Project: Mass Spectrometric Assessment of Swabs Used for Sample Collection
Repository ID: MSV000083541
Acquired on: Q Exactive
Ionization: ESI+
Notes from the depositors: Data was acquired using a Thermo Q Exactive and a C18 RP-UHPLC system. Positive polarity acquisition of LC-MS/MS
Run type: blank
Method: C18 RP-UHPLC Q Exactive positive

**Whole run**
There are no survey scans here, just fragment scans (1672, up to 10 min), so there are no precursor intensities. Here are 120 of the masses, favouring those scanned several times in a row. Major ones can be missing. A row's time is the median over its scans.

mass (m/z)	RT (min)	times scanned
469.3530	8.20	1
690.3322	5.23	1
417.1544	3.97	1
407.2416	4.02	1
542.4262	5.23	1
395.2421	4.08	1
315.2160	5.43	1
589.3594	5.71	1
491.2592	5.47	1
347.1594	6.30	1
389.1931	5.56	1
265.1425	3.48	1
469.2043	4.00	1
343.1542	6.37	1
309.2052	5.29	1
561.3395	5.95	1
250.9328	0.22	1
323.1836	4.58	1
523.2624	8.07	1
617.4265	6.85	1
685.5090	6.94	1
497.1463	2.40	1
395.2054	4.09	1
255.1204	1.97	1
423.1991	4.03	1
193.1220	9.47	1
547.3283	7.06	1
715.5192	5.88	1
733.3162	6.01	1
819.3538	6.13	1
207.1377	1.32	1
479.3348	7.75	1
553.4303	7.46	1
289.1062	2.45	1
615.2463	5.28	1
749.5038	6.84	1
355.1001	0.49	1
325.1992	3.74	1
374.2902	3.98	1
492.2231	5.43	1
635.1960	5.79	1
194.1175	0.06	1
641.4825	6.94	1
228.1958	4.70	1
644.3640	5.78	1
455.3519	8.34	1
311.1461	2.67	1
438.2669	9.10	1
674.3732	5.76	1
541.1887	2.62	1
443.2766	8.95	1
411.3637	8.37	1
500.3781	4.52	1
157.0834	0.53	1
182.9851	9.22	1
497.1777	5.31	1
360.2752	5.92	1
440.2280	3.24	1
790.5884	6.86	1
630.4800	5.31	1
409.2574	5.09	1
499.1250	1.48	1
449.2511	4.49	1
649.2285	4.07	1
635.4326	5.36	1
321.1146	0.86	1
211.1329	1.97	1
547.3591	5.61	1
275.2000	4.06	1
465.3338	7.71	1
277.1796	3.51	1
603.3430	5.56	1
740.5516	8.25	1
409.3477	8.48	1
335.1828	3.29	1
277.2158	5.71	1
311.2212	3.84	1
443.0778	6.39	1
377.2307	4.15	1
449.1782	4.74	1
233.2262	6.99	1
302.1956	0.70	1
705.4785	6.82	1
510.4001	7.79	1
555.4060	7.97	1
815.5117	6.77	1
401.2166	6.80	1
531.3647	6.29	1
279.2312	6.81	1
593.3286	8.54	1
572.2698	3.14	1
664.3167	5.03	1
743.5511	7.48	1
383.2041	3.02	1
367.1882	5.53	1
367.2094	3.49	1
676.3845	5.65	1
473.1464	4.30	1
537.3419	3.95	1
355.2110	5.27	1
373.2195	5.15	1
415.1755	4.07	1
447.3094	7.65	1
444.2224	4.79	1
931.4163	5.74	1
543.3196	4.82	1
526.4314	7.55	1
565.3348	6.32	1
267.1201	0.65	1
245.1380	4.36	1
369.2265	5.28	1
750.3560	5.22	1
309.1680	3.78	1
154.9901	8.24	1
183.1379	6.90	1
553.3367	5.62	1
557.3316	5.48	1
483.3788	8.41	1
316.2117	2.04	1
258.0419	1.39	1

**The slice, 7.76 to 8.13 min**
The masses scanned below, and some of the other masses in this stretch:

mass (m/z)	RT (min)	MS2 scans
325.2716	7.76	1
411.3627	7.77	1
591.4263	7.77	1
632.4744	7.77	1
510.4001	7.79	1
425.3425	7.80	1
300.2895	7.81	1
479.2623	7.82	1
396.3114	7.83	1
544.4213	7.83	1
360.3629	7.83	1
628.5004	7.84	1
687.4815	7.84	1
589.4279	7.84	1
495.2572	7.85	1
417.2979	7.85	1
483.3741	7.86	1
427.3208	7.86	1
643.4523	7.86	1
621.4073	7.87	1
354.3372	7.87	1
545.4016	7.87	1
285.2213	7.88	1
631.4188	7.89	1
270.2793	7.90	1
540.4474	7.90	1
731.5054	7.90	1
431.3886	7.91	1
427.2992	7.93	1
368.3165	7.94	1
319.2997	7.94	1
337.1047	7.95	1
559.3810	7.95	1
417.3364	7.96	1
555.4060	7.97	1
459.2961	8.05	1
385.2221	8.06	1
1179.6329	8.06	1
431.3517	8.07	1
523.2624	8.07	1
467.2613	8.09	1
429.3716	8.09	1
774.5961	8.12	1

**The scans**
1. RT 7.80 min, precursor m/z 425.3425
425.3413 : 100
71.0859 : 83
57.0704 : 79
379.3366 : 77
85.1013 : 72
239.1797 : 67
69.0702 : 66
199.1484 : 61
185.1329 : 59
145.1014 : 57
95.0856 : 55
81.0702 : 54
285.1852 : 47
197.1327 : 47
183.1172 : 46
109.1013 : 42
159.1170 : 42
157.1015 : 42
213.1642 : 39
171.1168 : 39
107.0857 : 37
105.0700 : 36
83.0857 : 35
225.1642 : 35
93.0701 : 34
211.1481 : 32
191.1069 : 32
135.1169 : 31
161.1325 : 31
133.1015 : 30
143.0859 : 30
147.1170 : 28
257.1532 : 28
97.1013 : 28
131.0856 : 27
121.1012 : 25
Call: The ion is C29H45O2+. Confidence 0.93.
Annotated peaks: 425.3413 precursor | 379.3366 C28H43+ loss of CH2O2 | 285.1852 C19H25O2+ | 257.1532 C17H21O2+ | 239.1797 C18H23+ | 225.1642 C17H21+ | 213.1642 C16H21+ | 211.1481 C16H19+ | 199.1484 C15H19+ | 197.1327 C15H17+ | 191.1069 C12H15O2+ | 185.1329 C14H17+ | 183.1172 C14H15+ | 171.1168 C13H15+ | 161.1325 C12H17+ | 159.1170 C12H15+ | 157.1015 C12H13+ | 147.1170 C11H15+ | 145.1014 C11H13+ | 143.0859 C11H11+ | 135.1169 C10H15+ | 133.1015 C10H13+ | 131.0856 C10H11+ | 121.1012 C9H13+ | 109.1013 C8H13+ | 107.0857 C8H11+ | 105.0700 C8H9+ | 97.1013 C7H13+ | 95.0856 C7H11+ | 93.0701 C7H9+ | 85.1013 C6H13+ | 83.0857 C6H11+ | 81.0702 C6H9+ | 71.0859 C5H11+ | 69.0702 C5H9+ | 57.0704 C4H9+

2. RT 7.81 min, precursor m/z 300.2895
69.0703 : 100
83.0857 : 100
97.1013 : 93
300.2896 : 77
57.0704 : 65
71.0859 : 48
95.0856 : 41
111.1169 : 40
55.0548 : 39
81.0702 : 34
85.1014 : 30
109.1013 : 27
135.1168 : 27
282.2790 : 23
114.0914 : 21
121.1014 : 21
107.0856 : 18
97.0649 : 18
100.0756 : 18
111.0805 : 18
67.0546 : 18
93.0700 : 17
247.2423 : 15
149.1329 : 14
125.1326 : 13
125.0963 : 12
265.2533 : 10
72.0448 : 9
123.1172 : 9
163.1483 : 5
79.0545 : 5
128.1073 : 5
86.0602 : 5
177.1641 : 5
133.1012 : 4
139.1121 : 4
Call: The ion is C18H38NO2+. Confidence 1.00. Likely class: Fatty Acyls.
Annotated peaks: 300.2896 precursor | 282.2790 C18H36NO+ loss of H2O | 265.2533 C18H33O+ loss of H2O + NH3 | 247.2423 C18H31+ loss of 2 H2O + NH3 | 163.1483 C12H19+ | 149.1329 C11H17+ | 139.1121 C9H15O+ | 135.1168 C10H15+ | 133.1012 C10H13+ | 128.1073 C7H14NO+ | 125.1326 C9H17+ | 125.0963 C8H13O+ | 123.1172 C9H15+ | 121.1014 C9H13+ | 114.0914 C6H12NO+ | 111.1169 C8H15+ | 111.0805 C7H11O+ | 109.1013 C8H13+ | 107.0856 C8H11+ | 100.0756 C5H10NO+ | 97.1013 C7H13+ | 97.0649 C6H9O+ | 95.0856 C7H11+ | 93.0700 C7H9+ | 86.0602 C4H8NO+ | 85.1014 C6H13+ | 83.0857 C6H11+ | 81.0702 C6H9+ | 79.0545 C6H7+ | 72.0448 C3H6NO+ | 71.0859 C5H11+ | 69.0703 C5H9+ | 67.0546 C5H7+ | 57.0704 C4H9+ | 55.0548 C4H7+

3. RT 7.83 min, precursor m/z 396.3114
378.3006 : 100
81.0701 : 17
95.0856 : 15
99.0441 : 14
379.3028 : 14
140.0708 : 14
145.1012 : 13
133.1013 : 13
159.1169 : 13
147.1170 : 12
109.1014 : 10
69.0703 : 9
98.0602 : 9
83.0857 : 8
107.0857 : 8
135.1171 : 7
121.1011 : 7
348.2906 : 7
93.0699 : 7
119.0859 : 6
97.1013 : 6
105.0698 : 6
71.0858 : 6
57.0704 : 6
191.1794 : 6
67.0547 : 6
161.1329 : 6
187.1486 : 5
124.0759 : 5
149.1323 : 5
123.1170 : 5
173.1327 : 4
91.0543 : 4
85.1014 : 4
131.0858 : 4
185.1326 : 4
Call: The ion is C23H42NO4+. Confidence 0.97.
Annotated peaks: 378.3006 C23H40NO3+ loss of H2O | 348.2906 C22H38NO2+ loss of CH4O2 | 191.1794 C14H23+ | 187.1486 C14H19+ | 173.1327 C13H17+ | 161.1329 C12H17+ | 159.1169 C12H15+ | 149.1323 C11H17+ | 147.1170 C11H15+ | 145.1012 C11H13+ | 140.0708 C7H10NO2+ | 135.1171 C10H15+ | 133.1013 C10H13+ | 131.0858 C10H11+ | 124.0759 C7H10NO+ | 123.1170 C9H15+ | 121.1011 C9H13+ | 119.0859 C9H11+ | 109.1014 C8H13+ | 107.0857 C8H11+ | 105.0698 C8H9+ | 99.0441 C5H7O2+ | 98.0602 C5H8NO+ | 97.1013 C7H13+ | 95.0856 C7H11+ | 93.0699 C7H9+ | 91.0543 C7H7+ | 85.1014 C6H13+ | 83.0857 C6H11+ | 81.0701 C6H9+ | 71.0858 C5H11+ | 69.0703 C5H9+ | 67.0547 C5H7+ | 57.0704 C4H9+

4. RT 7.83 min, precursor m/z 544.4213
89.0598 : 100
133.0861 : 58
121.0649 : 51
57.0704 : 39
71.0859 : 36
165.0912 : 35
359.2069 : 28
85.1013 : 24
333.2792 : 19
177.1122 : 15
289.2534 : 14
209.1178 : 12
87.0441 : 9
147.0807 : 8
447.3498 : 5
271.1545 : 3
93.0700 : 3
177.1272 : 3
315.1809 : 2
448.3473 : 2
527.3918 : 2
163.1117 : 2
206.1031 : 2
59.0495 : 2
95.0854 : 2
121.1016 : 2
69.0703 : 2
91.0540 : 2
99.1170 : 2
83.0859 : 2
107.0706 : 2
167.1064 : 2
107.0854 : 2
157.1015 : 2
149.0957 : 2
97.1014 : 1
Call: Likely formula C30H54O7 ([M+NH4]+, ion C30H58NO7+). Confidence 0.99. Likely class: Benzene and substituted derivatives.
Annotated peaks: 359.2069 C18H31O7+ | 289.2534 C20H33O+ | 209.1178 C12H17O3+ | 165.0912 C10H13O2+ | 147.0807 C10H11O+ | 121.0649 C8H9O+ | 87.0441 C4H7O2+ | 85.1013 C6H13+ | 71.0859 C5H11+ | 57.0704 C4H9+

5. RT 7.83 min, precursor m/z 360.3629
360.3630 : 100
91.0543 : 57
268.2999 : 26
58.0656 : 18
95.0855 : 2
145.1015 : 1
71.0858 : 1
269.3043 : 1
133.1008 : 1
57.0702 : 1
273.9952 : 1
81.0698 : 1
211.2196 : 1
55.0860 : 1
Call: [M]+ of C25H46N: Cetalkonium, CCCCCCCCCCCCCCCC[N+](C)(C)Cc1ccccc1, or an isomer much like it. Confidence 0.97. Likely class: Benzene and substituted derivatives.
Annotated peaks: 360.3630 precursor | 268.2999 C18H38N+ loss of C7H8 | 91.0543 C7H7+ | 58.0656 C3H8N+

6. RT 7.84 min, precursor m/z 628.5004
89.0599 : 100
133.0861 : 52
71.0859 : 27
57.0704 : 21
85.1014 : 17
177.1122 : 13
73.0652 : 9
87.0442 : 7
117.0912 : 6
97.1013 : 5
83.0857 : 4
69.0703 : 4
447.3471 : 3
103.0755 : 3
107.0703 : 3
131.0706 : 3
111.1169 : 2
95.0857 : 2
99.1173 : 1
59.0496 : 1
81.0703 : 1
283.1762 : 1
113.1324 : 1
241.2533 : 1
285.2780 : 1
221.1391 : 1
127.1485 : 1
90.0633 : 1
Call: Level 3: related to the [M+NH4]+ ion of Polidocanol, CCCCCCCCCCCCOCCOCCOCCOCCOCCOCCOCCOCCOCCO, with +C2H4 (+28.0313 Da). Ion C32H70NO10+, neutral C32H66O10. Reads as C2H4 more (chain two carbons longer, or two methyls).
Annotated peaks: 285.2780 C18H37O2+ | 283.1762 C12H27O7+ | 241.2533 C16H33O+ | 221.1391 C10H21O5+ | 177.1122 C8H17O4+ | 133.0861 C6H13O3+ | 131.0706 C6H11O3+ | 127.1485 C9H19+ | 117.0912 C6H13O2+ | 113.1324 C8H17+ | 111.1169 C8H15+ | 107.0703 C4H11O3+ | 99.1173 C7H15+ | 97.1013 C7H13+ | 89.0599 C4H9O2+ | 87.0442 C4H7O2+ | 85.1014 C6H13+ | 83.0857 C6H11+ | 73.0652 C4H9O+ | 71.0859 C5H11+ | 69.0703 C5H9+ | 57.0704 C4H9+

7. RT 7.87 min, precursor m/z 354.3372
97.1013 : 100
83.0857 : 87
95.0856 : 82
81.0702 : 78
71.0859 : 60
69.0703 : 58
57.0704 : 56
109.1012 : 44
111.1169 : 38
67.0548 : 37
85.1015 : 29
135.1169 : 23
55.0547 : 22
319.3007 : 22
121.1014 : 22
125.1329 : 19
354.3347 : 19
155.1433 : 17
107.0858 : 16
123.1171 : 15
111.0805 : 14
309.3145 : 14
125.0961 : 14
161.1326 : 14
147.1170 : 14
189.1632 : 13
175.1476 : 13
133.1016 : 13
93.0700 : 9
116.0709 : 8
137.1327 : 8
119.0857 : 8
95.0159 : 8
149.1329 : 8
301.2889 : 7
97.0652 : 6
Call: Level 3: related to FA 22:1 amide, with +O (+15.9949 Da). That gives C22H43NO2 ([M+H]+). Suggests an extra oxygen (hydroxylated or oxidized form). The formula is firmer than the structure.
Annotated peaks: 354.3347 precursor | 319.3007 C22H39O+ loss of H2O + NH3 | 149.1329 C11H17+ | 137.1327 C10H17+ | 135.1169 C10H15+ | 125.1329 C9H17+ | 125.0961 C8H13O+ | 123.1171 C9H15+ | 121.1014 C9H13+ | 116.0709 C5H10NO2+ | 111.1169 C8H15+ | 111.0805 C7H11O+ | 109.1012 C8H13+ | 107.0858 C8H11+ | 97.1013 C7H13+ | 97.0652 C6H9O+ | 95.0856 C7H11+ | 93.0700 C7H9+ | 85.1015 C6H13+ | 83.0857 C6H11+ | 81.0702 C6H9+ | 71.0859 C5H11+ | 69.0703 C5H9+ | 67.0548 C5H7+ | 57.0704 C4H9+ | 55.0547 C4H7+

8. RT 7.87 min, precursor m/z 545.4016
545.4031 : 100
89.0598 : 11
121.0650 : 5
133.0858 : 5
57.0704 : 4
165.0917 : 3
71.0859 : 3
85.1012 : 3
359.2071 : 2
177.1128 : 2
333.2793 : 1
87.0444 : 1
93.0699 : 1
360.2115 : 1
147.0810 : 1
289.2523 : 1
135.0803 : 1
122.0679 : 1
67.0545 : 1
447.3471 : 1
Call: Tentatively CCCCCCCCCCCCCCOCCOCCOCCOCCOCCOCCOCCO or a related isomer (C28H58O8, [M+Na]+). Confidence 0.50. Likely class: Organooxygen compounds. Another ion of the same compound would help confirm this.
Annotated peaks: 545.4031 precursor | 289.2523 C20H33O+ | 165.0917 C10H13O2+ | 147.0810 C10H11O+ | 135.0803 C9H11O+ | 121.0650 C8H9O+ | 93.0699 C7H9+ | 87.0444 C4H7O2+ | 85.1012 C6H13+ | 71.0859 C5H11+ | 67.0545 C5H7+ | 57.0704 C4H9+

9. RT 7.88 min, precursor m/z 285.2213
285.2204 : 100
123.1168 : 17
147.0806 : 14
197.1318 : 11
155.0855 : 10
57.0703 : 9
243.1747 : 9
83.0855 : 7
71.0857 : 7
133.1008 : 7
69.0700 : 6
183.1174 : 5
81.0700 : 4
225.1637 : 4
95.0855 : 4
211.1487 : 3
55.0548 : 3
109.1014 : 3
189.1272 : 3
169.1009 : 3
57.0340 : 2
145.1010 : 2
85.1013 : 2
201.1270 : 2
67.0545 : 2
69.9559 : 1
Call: Likely formula C20H28O ([M+H]+, ion C20H29O+). Confidence 0.79. Likely class: Prenol lipids.
Candidates for C20H28O [M+H]+, with the chance of each: 7-Dehydroabietanone, CC(C)c1ccc2c(c1)C(=O)CC1C(C)(C)CCCC21C (49%) | something else (51%)
Annotated peaks: 285.2204 precursor | 243.1747 C17H23O+ loss of C3H6 | 225.1637 C17H21+ loss of C3H8O | 211.1487 C16H19+ loss of C4H10O | 201.1270 C14H17O+ loss of C6H12 | 197.1318 C15H17+ loss of C5H12O | 189.1272 C13H17O+ loss of C7H12 | 183.1174 C14H15+ | 169.1009 C13H13+ | 155.0855 C12H11+ | 147.0806 C10H11O+ | 145.1010 C11H13+ | 133.1008 C10H13+ | 123.1168 C9H15+ | 109.1014 C8H13+ | 95.0855 C7H11+ | 85.1013 C6H13+ | 83.0855 C6H11+ | 81.0700 C6H9+ | 71.0857 C5H11+ | 69.0700 C5H9+ | 67.0545 C5H7+ | 57.0703 C4H9+ | 57.0340 C3H5O+ | 55.0548 C4H7+

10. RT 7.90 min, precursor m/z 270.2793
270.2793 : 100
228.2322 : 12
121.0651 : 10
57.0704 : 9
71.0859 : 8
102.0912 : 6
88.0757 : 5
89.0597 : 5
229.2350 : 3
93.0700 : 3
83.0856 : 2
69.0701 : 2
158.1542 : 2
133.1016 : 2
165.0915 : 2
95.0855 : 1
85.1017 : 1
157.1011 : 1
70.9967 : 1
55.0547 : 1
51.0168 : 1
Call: Likely formula C17H35NO ([M+H]+, ion C17H36NO+). Confidence 0.97.
Annotated peaks: 270.2793 precursor | 228.2322 C14H30NO+ loss of C3H6 | 158.1542 C9H20NO+ | 102.0912 C5H12NO+ | 95.0855 C7H11+ | 93.0700 C7H9+ | 88.0757 C4H10NO+ | 85.1017 C6H13+ | 83.0856 C6H11+ | 71.0859 C5H11+ | 69.0701 C5H9+ | 57.0704 C4H9+ | 55.0547 C4H7+

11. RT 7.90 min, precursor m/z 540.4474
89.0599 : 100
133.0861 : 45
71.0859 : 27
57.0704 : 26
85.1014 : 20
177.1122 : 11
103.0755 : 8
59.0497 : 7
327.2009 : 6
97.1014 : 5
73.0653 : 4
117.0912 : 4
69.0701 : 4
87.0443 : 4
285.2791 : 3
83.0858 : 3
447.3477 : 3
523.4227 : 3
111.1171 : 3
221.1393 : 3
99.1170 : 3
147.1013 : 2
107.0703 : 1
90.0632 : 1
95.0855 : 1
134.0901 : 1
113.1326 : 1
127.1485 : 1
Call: Appears at about the same time as scan 8, and together they fit one molecule, C28H58O8, as [M+Na]+ there and [M+NH4]+ here. The ion is then C28H62NO8+.
Candidates for C28H58O8 [M+NH4]+, with the chance of each: CCCCCCCCCCCCCCOCCOCCOCCOCCOCCOCCOCCO (48%) | something else (52%)
Annotated peaks: 327.2009 C14H31O8+ | 103.0755 C5H11O2+ | 97.1014 C7H13+ | 85.1014 C6H13+ | 73.0653 C4H9O+ | 71.0859 C5H11+ | 59.0497 C3H7O+ | 57.0704 C4H9+

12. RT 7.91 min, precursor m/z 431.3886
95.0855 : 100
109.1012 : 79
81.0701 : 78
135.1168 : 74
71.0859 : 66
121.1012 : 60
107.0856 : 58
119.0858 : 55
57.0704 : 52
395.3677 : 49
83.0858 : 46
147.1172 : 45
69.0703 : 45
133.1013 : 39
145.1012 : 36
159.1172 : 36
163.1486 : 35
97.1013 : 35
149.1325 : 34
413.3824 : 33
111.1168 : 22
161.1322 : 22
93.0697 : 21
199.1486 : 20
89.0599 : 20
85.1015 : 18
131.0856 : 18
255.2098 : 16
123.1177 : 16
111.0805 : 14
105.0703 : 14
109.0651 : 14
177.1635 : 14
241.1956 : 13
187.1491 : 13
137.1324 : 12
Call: Likely formula C29H50O2 ([M+H]+, ion C29H51O2+). Confidence 0.87.
Candidates for C29H50O2 [M+H]+, with the chance of each: Ikshusterol, CCC(CCC(C)C1CCC2C3C(O)C=C4CC(O)CCC4(C)C3CCC12C)C(C)C (19%) | Stigmast-4-ene-3,6-diol, CCC(CCC(C)C1CCC2C3CC(O)C4=CC(O)CCC4(C)C3CCC12C)C(C)C (16%) | stigmast-5-ene-3b,4b-diol, CCC(CCC(C)C1CCC2C3CC=C4C(O)C(O)CCC4(C)C3CCC12C)C(C)C (4%) | something else (61%)
Annotated peaks: 395.3677 C29H47+ loss of 2 H2O | 199.1486 C15H19+ | 187.1491 C14H19+ | 177.1635 C13H21+ | 163.1486 C12H19+ | 161.1322 C12H17+ | 159.1172 C12H15+ | 149.1325 C11H17+ | 147.1172 C11H15+ | 145.1012 C11H13+ | 137.1324 C10H17+ | 135.1168 C10H15+ | 133.1013 C10H13+ | 131.0856 C10H11+ | 123.1177 C9H15+ | 121.1012 C9H13+ | 119.0858 C9H11+ | 111.1168 C8H15+ | 111.0805 C7H11O+ | 109.1012 C8H13+ | 109.0651 C7H9O+ | 107.0856 C8H11+ | 105.0703 C8H9+ | 97.1013 C7H13+ | 95.0855 C7H11+ | 93.0697 C7H9+ | 85.1015 C6H13+ | 83.0858 C6H11+ | 81.0701 C6H9+ | 71.0859 C5H11+ | 69.0703 C5H9+ | 57.0704 C4H9+

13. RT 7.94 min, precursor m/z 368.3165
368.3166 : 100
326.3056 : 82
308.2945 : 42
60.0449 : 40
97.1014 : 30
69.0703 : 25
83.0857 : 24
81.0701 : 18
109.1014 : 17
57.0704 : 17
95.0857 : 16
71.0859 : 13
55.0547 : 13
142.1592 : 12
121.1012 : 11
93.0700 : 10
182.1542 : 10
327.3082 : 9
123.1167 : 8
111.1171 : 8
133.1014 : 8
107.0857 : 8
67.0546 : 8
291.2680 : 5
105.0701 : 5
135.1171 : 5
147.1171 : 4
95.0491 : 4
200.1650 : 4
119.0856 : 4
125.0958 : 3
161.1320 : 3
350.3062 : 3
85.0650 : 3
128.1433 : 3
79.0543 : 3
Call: Tentative composition C22H42NO3+. Confidence 0.81.
Annotated peaks: 368.3166 precursor | 326.3056 C20H40NO2+ loss of C2H2O | 308.2945 C20H38NO+ loss of C2H4O2 | 291.2680 C20H35O+ loss of C2H7NO2 | 200.1650 C11H22NO2+ | 182.1542 C11H20NO+ | 147.1171 C11H15+ | 142.1592 C9H20N+ | 135.1171 C10H15+ | 133.1014 C10H13+ | 125.0958 C8H13O+ | 123.1167 C9H15+ | 121.1012 C9H13+ | 119.0856 C9H11+ | 111.1171 C8H15+ | 109.1014 C8H13+ | 107.0857 C8H11+ | 105.0701 C8H9+ | 97.1014 C7H13+ | 95.0857 C7H11+ | 95.0491 C6H7O+ | 93.0700 C7H9+ | 83.0857 C6H11+ | 81.0701 C6H9+ | 71.0859 C5H11+ | 69.0703 C5H9+ | 67.0546 C5H7+ | 60.0449 C2H6NO+ | 57.0704 C4H9+ | 55.0547 C4H7+

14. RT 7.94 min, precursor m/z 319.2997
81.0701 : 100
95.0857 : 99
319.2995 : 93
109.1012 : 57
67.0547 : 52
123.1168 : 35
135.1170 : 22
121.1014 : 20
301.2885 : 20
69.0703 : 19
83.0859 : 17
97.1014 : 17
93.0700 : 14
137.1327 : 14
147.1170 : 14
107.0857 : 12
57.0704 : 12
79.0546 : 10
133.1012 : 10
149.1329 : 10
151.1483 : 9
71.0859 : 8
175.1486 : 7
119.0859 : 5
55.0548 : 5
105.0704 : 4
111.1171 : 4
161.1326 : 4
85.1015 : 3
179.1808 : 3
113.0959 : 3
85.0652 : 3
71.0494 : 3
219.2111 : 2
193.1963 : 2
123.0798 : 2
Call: The ion is C22H39O+. Confidence 1.00. Likely class: Fatty Acyls.
Annotated peaks: 319.2995 precursor | 301.2885 C22H37+ loss of H2O | 175.1486 C13H19+ | 161.1326 C12H17+ | 151.1483 C11H19+ | 149.1329 C11H17+ | 147.1170 C11H15+ | 137.1327 C10H17+ | 135.1170 C10H15+ | 133.1012 C10H13+ | 123.1168 C9H15+ | 121.1014 C9H13+ | 119.0859 C9H11+ | 111.1171 C8H15+ | 109.1012 C8H13+ | 107.0857 C8H11+ | 105.0704 C8H9+ | 97.1014 C7H13+ | 95.0857 C7H11+ | 93.0700 C7H9+ | 83.0859 C6H11+ | 81.0701 C6H9+ | 79.0546 C6H7+ | 71.0859 C5H11+ | 69.0703 C5H9+ | 67.0547 C5H7+ | 57.0704 C4H9+ | 55.0548 C4H7+

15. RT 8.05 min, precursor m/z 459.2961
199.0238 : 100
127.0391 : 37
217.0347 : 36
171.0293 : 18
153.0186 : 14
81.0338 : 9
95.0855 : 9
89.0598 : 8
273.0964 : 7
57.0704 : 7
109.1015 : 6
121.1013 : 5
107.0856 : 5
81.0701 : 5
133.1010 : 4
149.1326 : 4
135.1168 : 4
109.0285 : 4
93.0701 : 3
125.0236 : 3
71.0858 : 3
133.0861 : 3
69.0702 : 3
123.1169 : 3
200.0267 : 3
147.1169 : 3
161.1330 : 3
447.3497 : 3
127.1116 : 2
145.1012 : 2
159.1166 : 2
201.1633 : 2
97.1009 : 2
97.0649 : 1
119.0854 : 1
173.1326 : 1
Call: Likely formula C24H42O8 ([M+H]+, ion C24H43O8+). Confidence 0.93. Likely class: Carboxylic acids and derivatives.
Candidates for C24H42O8 [M+H]+, with the chance of each: tetrabutyl butane-1,2,3,4-tetracarboxylate, CCCCOC(=O)CC(C(=O)OCCCC)C(CC(=O)OCCCC)C(=O)OCCCC (37%) | tetrakis(2-methylpropyl) butane-1,2,3,4-tetracarboxylate, CC(C)COC(=O)CC(C(=O)OCC(C)C)C(CC(=O)OCC(C)C)C(=O)OCC(C)C (13%) | tetrabutan-2-yl butane-1,2,3,4-tetracarboxylate, CCC(C)OC(=O)CC(C(=O)OC(C)CC)C(CC(=O)OC(C)CC)C(=O)OC(C)CC (4%) | tetratert-butyl butane-1,2,3,4-tetracarboxylate, CC(C)(C)OC(=O)CC(C(=O)OC(C)(C)C)C(CC(=O)OC(C)(C)C)C(=O)OC(C)(C)C (3%) | something else (43%)
Annotated peaks: 273.0964 C12H17O7+ | 217.0347 C8H9O7+ | 199.0238 C8H7O6+ | 171.0293 C7H7O5+ | 153.0186 C7H5O4+ | 149.1326 C11H17+ | 133.1010 C10H13+ | 127.0391 C6H7O3+ | 121.1013 C9H13+ | 109.1015 C8H13+ | 107.0856 C8H11+ | 95.0855 C7H11+ | 89.0598 C4H9O2+ | 81.0701 C6H9+ | 81.0338 C5H5O+ | 57.0704 C4H9+

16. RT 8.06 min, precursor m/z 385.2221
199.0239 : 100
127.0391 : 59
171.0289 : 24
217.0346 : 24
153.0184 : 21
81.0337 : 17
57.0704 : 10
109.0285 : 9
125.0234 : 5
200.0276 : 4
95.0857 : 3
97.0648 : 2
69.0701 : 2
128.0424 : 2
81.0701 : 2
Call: Likely formula C20H32O7 ([M+H]+, ion C20H33O7+). Confidence 0.90.
Annotated peaks: 217.0346 C8H9O7+ | 199.0239 C8H7O6+ | 171.0289 C7H7O5+ | 153.0184 C7H5O4+ | 127.0391 C6H7O3+ | 125.0234 C6H5O3+ | 109.0285 C6H5O2+ | 81.0337 C5H5O+ | 57.0704 C4H9+

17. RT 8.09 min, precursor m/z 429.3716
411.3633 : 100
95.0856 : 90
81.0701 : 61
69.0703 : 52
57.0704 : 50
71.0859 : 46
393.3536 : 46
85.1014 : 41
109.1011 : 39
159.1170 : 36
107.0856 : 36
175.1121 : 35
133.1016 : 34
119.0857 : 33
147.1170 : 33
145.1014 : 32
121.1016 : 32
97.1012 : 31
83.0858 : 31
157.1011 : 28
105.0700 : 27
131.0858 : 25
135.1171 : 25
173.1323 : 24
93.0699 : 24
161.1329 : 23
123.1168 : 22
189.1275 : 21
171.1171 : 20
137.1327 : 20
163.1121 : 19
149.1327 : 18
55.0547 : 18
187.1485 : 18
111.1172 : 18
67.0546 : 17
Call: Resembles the [M+H-H2O]+ spectrum of cholestan-6-oxo-3,5-diol (LMST01010126) (CC(C)CCCC(C)C1CCC2C3CC(=O)C4(O)CC(O)CCC4(C)C3CCC12C, m/z 401.3414); the precursor differs by +C2H4. That gives C29H49O2+.
Annotated peaks: 411.3633 C29H47O+ loss of H2O | 189.1275 C13H17O+ | 187.1485 C14H19+ | 175.1121 C12H15O+ | 173.1323 C13H17+ | 171.1171 C13H15+ | 163.1121 C11H15O+ | 161.1329 C12H17+ | 159.1170 C12H15+ | 157.1011 C12H13+ | 149.1327 C11H17+ | 147.1170 C11H15+ | 145.1014 C11H13+ | 137.1327 C10H17+ | 135.1171 C10H15+ | 133.1016 C10H13+ | 131.0858 C10H11+ | 123.1168 C9H15+ | 121.1016 C9H13+ | 119.0857 C9H11+ | 111.1172 C8H15+ | 109.1011 C8H13+ | 107.0856 C8H11+ | 105.0700 C8H9+ | 97.1012 C7H13+ | 95.0856 C7H11+ | 93.0699 C7H9+ | 85.1014 C6H13+ | 83.0858 C6H11+ | 81.0701 C6H9+ | 71.0859 C5H11+ | 69.0703 C5H9+ | 67.0546 C5H7+ | 57.0704 C4H9+ | 55.0547 C4H7+

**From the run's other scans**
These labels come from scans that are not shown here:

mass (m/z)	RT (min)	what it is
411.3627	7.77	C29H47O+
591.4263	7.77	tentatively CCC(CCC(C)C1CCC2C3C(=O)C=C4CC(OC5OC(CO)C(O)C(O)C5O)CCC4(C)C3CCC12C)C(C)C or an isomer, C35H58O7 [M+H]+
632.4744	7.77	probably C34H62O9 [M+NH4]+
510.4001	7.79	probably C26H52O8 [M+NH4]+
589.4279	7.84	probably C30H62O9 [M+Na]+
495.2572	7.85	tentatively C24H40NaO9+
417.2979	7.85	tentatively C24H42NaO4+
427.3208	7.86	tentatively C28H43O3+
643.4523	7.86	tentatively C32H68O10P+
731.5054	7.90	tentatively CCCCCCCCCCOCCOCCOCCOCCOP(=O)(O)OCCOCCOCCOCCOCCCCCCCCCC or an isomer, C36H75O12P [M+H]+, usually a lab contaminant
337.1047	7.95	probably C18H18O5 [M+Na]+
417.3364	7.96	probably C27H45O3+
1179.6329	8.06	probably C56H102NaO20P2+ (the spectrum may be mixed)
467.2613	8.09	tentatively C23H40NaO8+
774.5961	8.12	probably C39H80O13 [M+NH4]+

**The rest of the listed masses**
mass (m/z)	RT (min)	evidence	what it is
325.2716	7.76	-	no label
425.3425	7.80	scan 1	C29H45O2+
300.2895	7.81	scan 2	C18H38NO2+
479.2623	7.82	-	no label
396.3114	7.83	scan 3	C23H42NO4+
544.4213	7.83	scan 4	probably C30H54O7 [M+NH4]+
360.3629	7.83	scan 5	Cetalkonium or an isomer, C25H46N [M]+, usually a lab contaminant
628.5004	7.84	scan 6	probably C32H66O10 [M+NH4]+
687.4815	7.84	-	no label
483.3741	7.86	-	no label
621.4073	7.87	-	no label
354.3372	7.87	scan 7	probably C22H43NO2 [M+H]+
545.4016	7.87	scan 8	tentatively CCCCCCCCCCCCCCOCCOCCOCCOCCOCCOCCOCCO or an isomer, C28H58O8 [M+Na]+, usually a lab contaminant
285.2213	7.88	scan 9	probably C20H28O [M+H]+
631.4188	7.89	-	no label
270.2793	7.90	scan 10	probably C17H35NO [M+H]+
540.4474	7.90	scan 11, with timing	probably [M+NH4]+ of the molecule that gives 545.4016 (tentatively CCCCCCCCCCCCCCOCCOCCOCCOCCOCCOCCOCCO or an isomer), usually a lab contaminant
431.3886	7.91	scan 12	probably C29H50O2 [M+H]+
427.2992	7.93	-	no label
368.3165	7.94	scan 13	tentatively C22H42NO3+
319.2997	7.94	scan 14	C22H39O+
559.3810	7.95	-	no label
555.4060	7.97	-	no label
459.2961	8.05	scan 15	probably C24H42O8 [M+H]+
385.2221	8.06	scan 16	probably C20H32O7 [M+H]+
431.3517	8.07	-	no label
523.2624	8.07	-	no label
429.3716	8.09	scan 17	C29H49O2+

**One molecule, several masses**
- At 7.87 min, 2 masses probably come from one molecule, tentatively CCCCCCCCCCCCCCOCCOCCOCCOCCOCCOCCOCCO or an isomer (C28H58O8), usually a lab contaminant: 545.4016 [M+Na]+ and 540.4474 [M+NH4]+.